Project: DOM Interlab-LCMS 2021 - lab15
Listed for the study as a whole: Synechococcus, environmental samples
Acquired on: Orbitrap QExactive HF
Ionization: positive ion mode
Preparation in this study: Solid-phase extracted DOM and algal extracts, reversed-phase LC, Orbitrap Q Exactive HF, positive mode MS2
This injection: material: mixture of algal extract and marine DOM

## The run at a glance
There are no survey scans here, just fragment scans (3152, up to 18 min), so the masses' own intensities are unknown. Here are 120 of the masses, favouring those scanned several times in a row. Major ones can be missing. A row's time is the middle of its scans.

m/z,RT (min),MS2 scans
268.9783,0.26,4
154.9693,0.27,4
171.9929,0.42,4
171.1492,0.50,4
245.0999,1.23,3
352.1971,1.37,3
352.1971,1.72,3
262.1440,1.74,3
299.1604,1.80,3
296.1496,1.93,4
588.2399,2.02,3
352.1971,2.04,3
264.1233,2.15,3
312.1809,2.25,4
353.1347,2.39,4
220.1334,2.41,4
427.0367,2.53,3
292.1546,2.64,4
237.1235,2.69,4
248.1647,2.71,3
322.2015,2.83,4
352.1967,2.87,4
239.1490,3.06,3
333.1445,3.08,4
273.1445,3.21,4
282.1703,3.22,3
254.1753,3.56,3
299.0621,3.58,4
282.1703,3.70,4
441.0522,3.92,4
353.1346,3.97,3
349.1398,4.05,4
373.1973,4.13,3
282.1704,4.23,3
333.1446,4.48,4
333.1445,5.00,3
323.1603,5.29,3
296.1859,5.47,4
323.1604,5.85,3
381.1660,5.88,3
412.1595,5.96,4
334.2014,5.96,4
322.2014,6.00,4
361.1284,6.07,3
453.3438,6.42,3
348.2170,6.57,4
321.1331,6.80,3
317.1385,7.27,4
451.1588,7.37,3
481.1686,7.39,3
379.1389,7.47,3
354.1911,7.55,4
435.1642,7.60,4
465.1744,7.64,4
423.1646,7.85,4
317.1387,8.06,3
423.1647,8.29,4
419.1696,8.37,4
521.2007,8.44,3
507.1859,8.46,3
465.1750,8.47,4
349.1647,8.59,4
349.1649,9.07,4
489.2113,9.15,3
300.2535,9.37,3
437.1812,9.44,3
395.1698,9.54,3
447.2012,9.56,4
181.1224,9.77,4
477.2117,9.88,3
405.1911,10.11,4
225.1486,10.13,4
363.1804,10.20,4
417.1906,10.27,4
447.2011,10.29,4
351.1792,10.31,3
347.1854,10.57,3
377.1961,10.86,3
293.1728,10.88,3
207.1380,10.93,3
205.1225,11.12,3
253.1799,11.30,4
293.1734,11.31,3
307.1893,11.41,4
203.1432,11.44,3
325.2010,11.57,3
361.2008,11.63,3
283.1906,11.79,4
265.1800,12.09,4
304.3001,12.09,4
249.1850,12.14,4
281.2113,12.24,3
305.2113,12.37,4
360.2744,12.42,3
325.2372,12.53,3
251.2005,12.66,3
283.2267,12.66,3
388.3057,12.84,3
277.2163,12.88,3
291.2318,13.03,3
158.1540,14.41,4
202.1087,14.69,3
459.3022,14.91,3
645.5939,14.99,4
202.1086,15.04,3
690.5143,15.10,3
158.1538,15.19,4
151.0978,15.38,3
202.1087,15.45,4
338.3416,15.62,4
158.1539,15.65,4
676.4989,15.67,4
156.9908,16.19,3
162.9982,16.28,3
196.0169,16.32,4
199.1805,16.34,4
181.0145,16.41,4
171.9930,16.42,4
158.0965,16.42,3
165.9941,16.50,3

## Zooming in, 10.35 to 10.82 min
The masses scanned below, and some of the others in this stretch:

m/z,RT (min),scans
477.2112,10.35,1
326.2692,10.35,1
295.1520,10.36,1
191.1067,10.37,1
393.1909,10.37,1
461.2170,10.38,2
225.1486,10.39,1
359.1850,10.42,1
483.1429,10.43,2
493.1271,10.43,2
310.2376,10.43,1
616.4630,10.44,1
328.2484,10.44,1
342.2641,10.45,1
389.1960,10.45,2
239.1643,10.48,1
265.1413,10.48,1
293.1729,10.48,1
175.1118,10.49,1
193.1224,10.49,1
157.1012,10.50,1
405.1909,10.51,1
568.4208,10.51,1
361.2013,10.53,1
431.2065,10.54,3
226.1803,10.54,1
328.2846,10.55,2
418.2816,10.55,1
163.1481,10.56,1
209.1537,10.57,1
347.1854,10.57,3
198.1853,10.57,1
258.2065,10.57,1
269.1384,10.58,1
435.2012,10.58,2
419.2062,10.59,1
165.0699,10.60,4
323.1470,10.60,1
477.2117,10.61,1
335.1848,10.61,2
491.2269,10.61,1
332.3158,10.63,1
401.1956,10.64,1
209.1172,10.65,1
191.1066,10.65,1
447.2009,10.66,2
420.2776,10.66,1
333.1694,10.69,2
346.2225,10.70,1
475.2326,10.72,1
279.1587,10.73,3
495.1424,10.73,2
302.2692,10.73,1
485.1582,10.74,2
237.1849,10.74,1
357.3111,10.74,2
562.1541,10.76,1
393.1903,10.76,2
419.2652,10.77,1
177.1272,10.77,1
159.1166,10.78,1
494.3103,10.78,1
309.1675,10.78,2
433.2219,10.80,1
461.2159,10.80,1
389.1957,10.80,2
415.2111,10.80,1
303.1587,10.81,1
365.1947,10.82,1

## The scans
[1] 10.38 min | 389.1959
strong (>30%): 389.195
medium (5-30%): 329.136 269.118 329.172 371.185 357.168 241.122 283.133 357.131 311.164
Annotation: C22H29O6+; most likely C22H28O6 as [M+H]+. No structure assigned.
Peaks: 241.122 C16H17O2+; 269.118 C17H17O3+; 283.133 C18H19O3+; 389.195 C22H29O6+ precursor

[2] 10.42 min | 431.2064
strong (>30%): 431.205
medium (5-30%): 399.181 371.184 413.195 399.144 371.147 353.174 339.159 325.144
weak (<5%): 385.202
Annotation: The ion is C24H31O7+.
Peaks: 325.144 C20H21O4+; 385.202 C23H29O5+; 399.181 C23H27O6+; 431.205 C24H31O7+ precursor

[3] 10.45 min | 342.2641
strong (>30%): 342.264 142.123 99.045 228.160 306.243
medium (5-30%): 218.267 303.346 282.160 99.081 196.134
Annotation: Tentative composition C19H36NO4+.
Peaks: 99.045 C5H7O2+; 99.081 C6H11O+; 142.123 C8H16NO+; 196.134 C11H18NO2+; 228.160 C12H22NO3+; 306.243 C19H32NO2+; 342.264 C19H36NO4+ precursor

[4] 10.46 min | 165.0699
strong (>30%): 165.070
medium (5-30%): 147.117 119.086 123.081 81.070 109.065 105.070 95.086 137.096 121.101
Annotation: Formula: undetermined. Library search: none.

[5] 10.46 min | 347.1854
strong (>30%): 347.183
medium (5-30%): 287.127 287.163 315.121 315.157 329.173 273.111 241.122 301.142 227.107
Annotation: Formula: undetermined. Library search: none.

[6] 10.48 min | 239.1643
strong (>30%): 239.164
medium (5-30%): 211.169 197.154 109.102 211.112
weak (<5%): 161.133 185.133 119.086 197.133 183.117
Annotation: The ion is C14H23O3+.
Peaks: 109.102 C8H13+; 119.086 C9H11+; 161.133 C12H17+; 185.133 C14H17+; 197.154 C12H21O2+; 211.169 C13H23O2+; 239.164 C14H23O3+ precursor

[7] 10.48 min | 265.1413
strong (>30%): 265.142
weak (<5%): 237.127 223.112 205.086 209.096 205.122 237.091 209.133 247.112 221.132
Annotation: Tentative composition C13H22NaO4+. This spectrum alone may not be enough to confirm it.

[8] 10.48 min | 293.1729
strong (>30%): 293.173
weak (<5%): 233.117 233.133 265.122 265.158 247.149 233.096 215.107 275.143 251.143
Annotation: Formula: undetermined. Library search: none.

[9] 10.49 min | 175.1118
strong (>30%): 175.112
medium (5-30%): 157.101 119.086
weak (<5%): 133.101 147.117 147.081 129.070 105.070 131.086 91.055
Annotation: The ion is C12H15O+.
Peaks: 91.055 C7H7+; 105.070 C8H9+; 119.086 C9H11+; 129.070 C10H9+; 131.086 C10H11+; 133.101 C10H13+; 147.081 C10H11O+; 147.117 C11H15+; 157.101 C12H13+; 175.112 C12H15O+ precursor

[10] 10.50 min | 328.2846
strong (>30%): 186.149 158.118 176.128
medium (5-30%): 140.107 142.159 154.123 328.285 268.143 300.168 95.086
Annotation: The ion is C19H38NO3+.
Peaks: 95.086 C7H11+; 140.107 C8H14NO+; 142.159 C9H20N+; 154.123 C9H16NO+; 158.118 C8H16NO2+; 176.128 C8H18NO3+; 186.149 C10H20NO2+; 328.285 C19H38NO3+ precursor

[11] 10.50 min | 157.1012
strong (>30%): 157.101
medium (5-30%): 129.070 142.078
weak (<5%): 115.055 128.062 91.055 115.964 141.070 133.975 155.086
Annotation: The ion is C12H13+.
Peaks: 91.055 C7H7+; 115.055 C9H7+; 129.070 C10H9+; 141.070 C11H9+; 142.078 C11H10+•; 157.101 C12H13+ precursor

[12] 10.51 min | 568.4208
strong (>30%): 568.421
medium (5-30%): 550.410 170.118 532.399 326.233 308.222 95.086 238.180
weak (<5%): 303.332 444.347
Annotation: The ion is C32H58NO7+.
Peaks: 95.086 C7H11+; 170.118 C9H16NO2+; 238.180 C14H24NO2+; 308.222 C18H30NO3+; 326.233 C18H32NO4+; 532.399 C32H54NO5+; 550.410 C32H56NO6+; 568.421 C32H58NO7+ precursor

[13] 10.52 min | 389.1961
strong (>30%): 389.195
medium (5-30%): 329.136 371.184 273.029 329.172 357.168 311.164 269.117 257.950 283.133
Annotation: Tentative composition C22H29O6+. Another ion of the same compound would help confirm this.

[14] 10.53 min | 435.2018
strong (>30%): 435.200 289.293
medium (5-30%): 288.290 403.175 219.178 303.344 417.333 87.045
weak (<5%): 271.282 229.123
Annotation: Tentative composition C23H31O8+. This scan alone may not settle the call.
Peaks: 87.045 C4H7O2+; 229.123 C15H17O2+; 403.175 C22H27O7+; 435.200 C23H31O8+ precursor

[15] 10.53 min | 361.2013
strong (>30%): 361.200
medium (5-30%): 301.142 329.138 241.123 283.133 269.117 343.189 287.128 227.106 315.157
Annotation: The ion is C21H29O5+.
Peaks: 227.106 C15H15O2+; 241.123 C16H17O2+; 283.133 C18H19O3+; 287.128 C17H19O4+; 361.200 C21H29O5+ precursor

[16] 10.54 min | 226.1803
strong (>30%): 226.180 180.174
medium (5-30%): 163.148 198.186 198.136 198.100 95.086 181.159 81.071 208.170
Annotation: The ion is C13H24NO2+.
Peaks: 81.071 C6H9+; 95.086 C7H11+; 163.148 C12H19+; 180.174 C12H22N+; 181.159 C12H21O+; 198.186 C12H24NO+; 208.170 C13H22NO+; 226.180 C13H24NO2+ precursor

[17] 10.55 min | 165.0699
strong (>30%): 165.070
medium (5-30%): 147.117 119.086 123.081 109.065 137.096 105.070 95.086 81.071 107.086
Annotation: Formula: undetermined. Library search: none.

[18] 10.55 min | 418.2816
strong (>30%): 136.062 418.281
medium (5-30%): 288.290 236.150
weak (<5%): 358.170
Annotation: Tentative composition C22H36N5O3+.
Peaks: 136.062 C5H6N5+; 418.281 C22H36N5O3+ precursor
Chance of each structure for C22H35N5O3 [M+H]+: CCCCCCCCCCCC(=O)Nc1ncnc2c1ncn2C1CCC(CO)O1 0.18; COC(=O)CCCCCCCCCCCCCCC(=O)Nc1ncnc2nc[nH]c12 (in silico) 0.07; O=C(O)CCCCCCCCCCCCCCCC(=O)Nc1ncnc2nc[nH]c12 (in silico) 0.04; none of these 0.71

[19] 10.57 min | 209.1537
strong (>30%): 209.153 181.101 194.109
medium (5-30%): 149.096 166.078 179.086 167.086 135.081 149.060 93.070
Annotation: The ion is C13H21O2+.

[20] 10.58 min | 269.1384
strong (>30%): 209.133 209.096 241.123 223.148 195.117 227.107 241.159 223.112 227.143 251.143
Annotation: Formula: undetermined. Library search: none.

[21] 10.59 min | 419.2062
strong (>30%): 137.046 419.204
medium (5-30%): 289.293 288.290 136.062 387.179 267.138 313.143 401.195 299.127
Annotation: By mass alone: 137.046 C5H5N4O+, 136.062 C5H6N5+. Formula: undetermined. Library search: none.

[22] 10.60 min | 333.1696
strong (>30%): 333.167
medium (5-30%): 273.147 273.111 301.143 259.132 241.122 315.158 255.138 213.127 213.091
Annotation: Losses from the precursor: CH4O to 301.143. Formula: undetermined. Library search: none.

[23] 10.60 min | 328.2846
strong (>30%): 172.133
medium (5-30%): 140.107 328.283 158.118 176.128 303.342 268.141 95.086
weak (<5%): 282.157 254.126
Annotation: The ion is C19H38NO3+.
Peaks: 95.086 C7H11+; 140.107 C8H14NO+; 158.118 C8H16NO2+; 172.133 C9H18NO2+; 176.128 C8H18NO3+; 328.283 C19H38NO3+ precursor

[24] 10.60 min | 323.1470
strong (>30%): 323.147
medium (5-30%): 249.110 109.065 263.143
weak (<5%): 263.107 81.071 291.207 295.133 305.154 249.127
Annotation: Likely metal adduct ion.

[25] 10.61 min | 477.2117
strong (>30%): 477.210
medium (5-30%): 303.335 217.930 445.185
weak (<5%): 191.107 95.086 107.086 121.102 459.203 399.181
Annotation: Tentative composition C25H33O9+.
Peaks: 95.086 C7H11+; 107.086 C8H11+; 121.102 C9H13+; 191.107 C12H15O2+; 399.181 C23H27O6+; 459.203 C25H31O8+; 477.210 C25H33O9+ precursor

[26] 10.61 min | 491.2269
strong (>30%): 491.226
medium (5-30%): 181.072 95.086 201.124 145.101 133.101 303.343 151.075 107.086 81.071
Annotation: By mass alone: 145.101 C11H13+, 133.101 C10H13+, 107.086 C8H11+, 95.086 C7H11+. Formula: undetermined. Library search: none.

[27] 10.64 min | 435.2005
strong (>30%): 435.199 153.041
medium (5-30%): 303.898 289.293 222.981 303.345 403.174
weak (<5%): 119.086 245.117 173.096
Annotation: By mass alone: 119.086 C9H11+. Formula: undetermined. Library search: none.

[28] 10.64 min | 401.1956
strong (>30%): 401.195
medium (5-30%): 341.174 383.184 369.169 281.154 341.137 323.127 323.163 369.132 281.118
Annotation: Tentative composition C23H29O6+.
Peaks: 281.118 C18H17O3+; 281.154 C19H21O2+; 369.169 C22H25O5+; 401.195 C23H29O6+ precursor

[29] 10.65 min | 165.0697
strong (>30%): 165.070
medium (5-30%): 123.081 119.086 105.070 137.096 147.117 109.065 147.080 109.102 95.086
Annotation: Formula: undetermined. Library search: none.

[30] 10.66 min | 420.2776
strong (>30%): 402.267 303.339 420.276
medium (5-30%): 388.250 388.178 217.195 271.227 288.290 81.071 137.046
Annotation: Losses from the precursor: H2O to 402.267. By mass alone: 137.046 C5H5N4O+. Formula: undetermined. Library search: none.

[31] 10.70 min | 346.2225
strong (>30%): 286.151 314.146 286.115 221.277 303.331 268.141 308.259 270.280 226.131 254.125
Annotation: Formula: undetermined. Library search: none.

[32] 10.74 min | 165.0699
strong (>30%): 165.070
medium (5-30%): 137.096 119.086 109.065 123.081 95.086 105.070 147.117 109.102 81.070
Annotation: Formula: undetermined. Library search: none.

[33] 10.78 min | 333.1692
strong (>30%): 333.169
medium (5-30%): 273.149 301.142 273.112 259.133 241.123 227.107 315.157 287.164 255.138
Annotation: The ion is C19H25O5+.
Peaks: 227.107 C15H15O2+; 241.123 C16H17O2+; 255.138 C17H19O2+; 259.133 C16H19O3+; 273.112 C16H17O4+; 273.149 C17H21O3+; 287.164 C18H23O3+; 333.169 C19H25O5+ precursor

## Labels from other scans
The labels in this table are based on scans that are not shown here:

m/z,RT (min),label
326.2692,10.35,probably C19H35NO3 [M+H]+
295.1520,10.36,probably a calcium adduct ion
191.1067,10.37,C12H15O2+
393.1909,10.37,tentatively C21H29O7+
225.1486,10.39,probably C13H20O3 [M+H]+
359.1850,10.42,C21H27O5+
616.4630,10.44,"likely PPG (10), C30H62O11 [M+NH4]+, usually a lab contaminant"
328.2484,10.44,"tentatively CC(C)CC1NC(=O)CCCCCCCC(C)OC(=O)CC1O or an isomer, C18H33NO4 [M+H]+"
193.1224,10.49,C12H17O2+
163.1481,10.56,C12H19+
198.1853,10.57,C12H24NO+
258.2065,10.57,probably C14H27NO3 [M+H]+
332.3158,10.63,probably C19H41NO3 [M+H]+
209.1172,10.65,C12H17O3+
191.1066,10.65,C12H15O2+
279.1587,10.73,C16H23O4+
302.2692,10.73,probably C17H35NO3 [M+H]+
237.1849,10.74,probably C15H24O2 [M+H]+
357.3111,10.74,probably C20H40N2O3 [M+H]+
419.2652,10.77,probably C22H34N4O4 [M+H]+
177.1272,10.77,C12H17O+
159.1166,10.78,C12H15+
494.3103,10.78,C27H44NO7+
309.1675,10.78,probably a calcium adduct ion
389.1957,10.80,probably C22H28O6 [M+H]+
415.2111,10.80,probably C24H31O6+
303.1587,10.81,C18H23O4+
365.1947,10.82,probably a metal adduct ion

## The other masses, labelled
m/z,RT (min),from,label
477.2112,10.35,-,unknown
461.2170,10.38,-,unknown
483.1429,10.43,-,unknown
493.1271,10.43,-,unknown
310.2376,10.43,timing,probably [M+H-H2O]+ of the molecule that gives 328.2484 (tentatively CC(C)CC1NC(=O)CCCCCCCC(C)OC(=O)CC1O or an isomer)
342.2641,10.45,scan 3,tentatively C19H36NO4+
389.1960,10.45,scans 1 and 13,probably C22H28O6 [M+H]+
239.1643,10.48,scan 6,C14H23O3+
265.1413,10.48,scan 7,tentatively C13H22NaO4+
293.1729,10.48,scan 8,unknown
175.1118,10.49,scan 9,"C12H15O+, in a PEG-type series, so probably a contaminant"
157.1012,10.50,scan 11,C12H13+
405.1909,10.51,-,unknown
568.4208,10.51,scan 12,C32H58NO7+
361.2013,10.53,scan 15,C21H29O5+
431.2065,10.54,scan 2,C24H31O7+
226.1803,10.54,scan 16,C13H24NO2+
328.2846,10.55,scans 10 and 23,C19H38NO3+
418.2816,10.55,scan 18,tentatively C22H36N5O3+
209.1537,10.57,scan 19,probably C13H21O2+
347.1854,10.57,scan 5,unknown
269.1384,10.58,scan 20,unknown
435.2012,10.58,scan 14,tentatively C23H31O8+
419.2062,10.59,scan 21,unknown
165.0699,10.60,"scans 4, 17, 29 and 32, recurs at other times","unknown (perhaps background, or a peak's tail)"
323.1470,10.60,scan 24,probably a metal adduct ion
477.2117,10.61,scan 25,tentatively C25H33O9+
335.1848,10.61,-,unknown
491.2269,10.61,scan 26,unknown
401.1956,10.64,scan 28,tentatively C23H29O6+
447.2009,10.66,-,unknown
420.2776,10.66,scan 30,unknown
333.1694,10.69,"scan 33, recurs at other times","C19H25O5+ (perhaps background, or a peak's tail)"
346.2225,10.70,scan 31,unknown
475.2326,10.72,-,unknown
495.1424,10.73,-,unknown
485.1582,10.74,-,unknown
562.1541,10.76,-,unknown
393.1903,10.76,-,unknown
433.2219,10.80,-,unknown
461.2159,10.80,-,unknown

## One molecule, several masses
- At 10.44 min, 2 masses probably come from one molecule, tentatively CC(C)CC1NC(=O)CCCCCCCC(C)OC(=O)CC1O or an isomer (C18H33NO4): 328.2484 [M+H]+ and 310.2376 [M+H-H2O]+.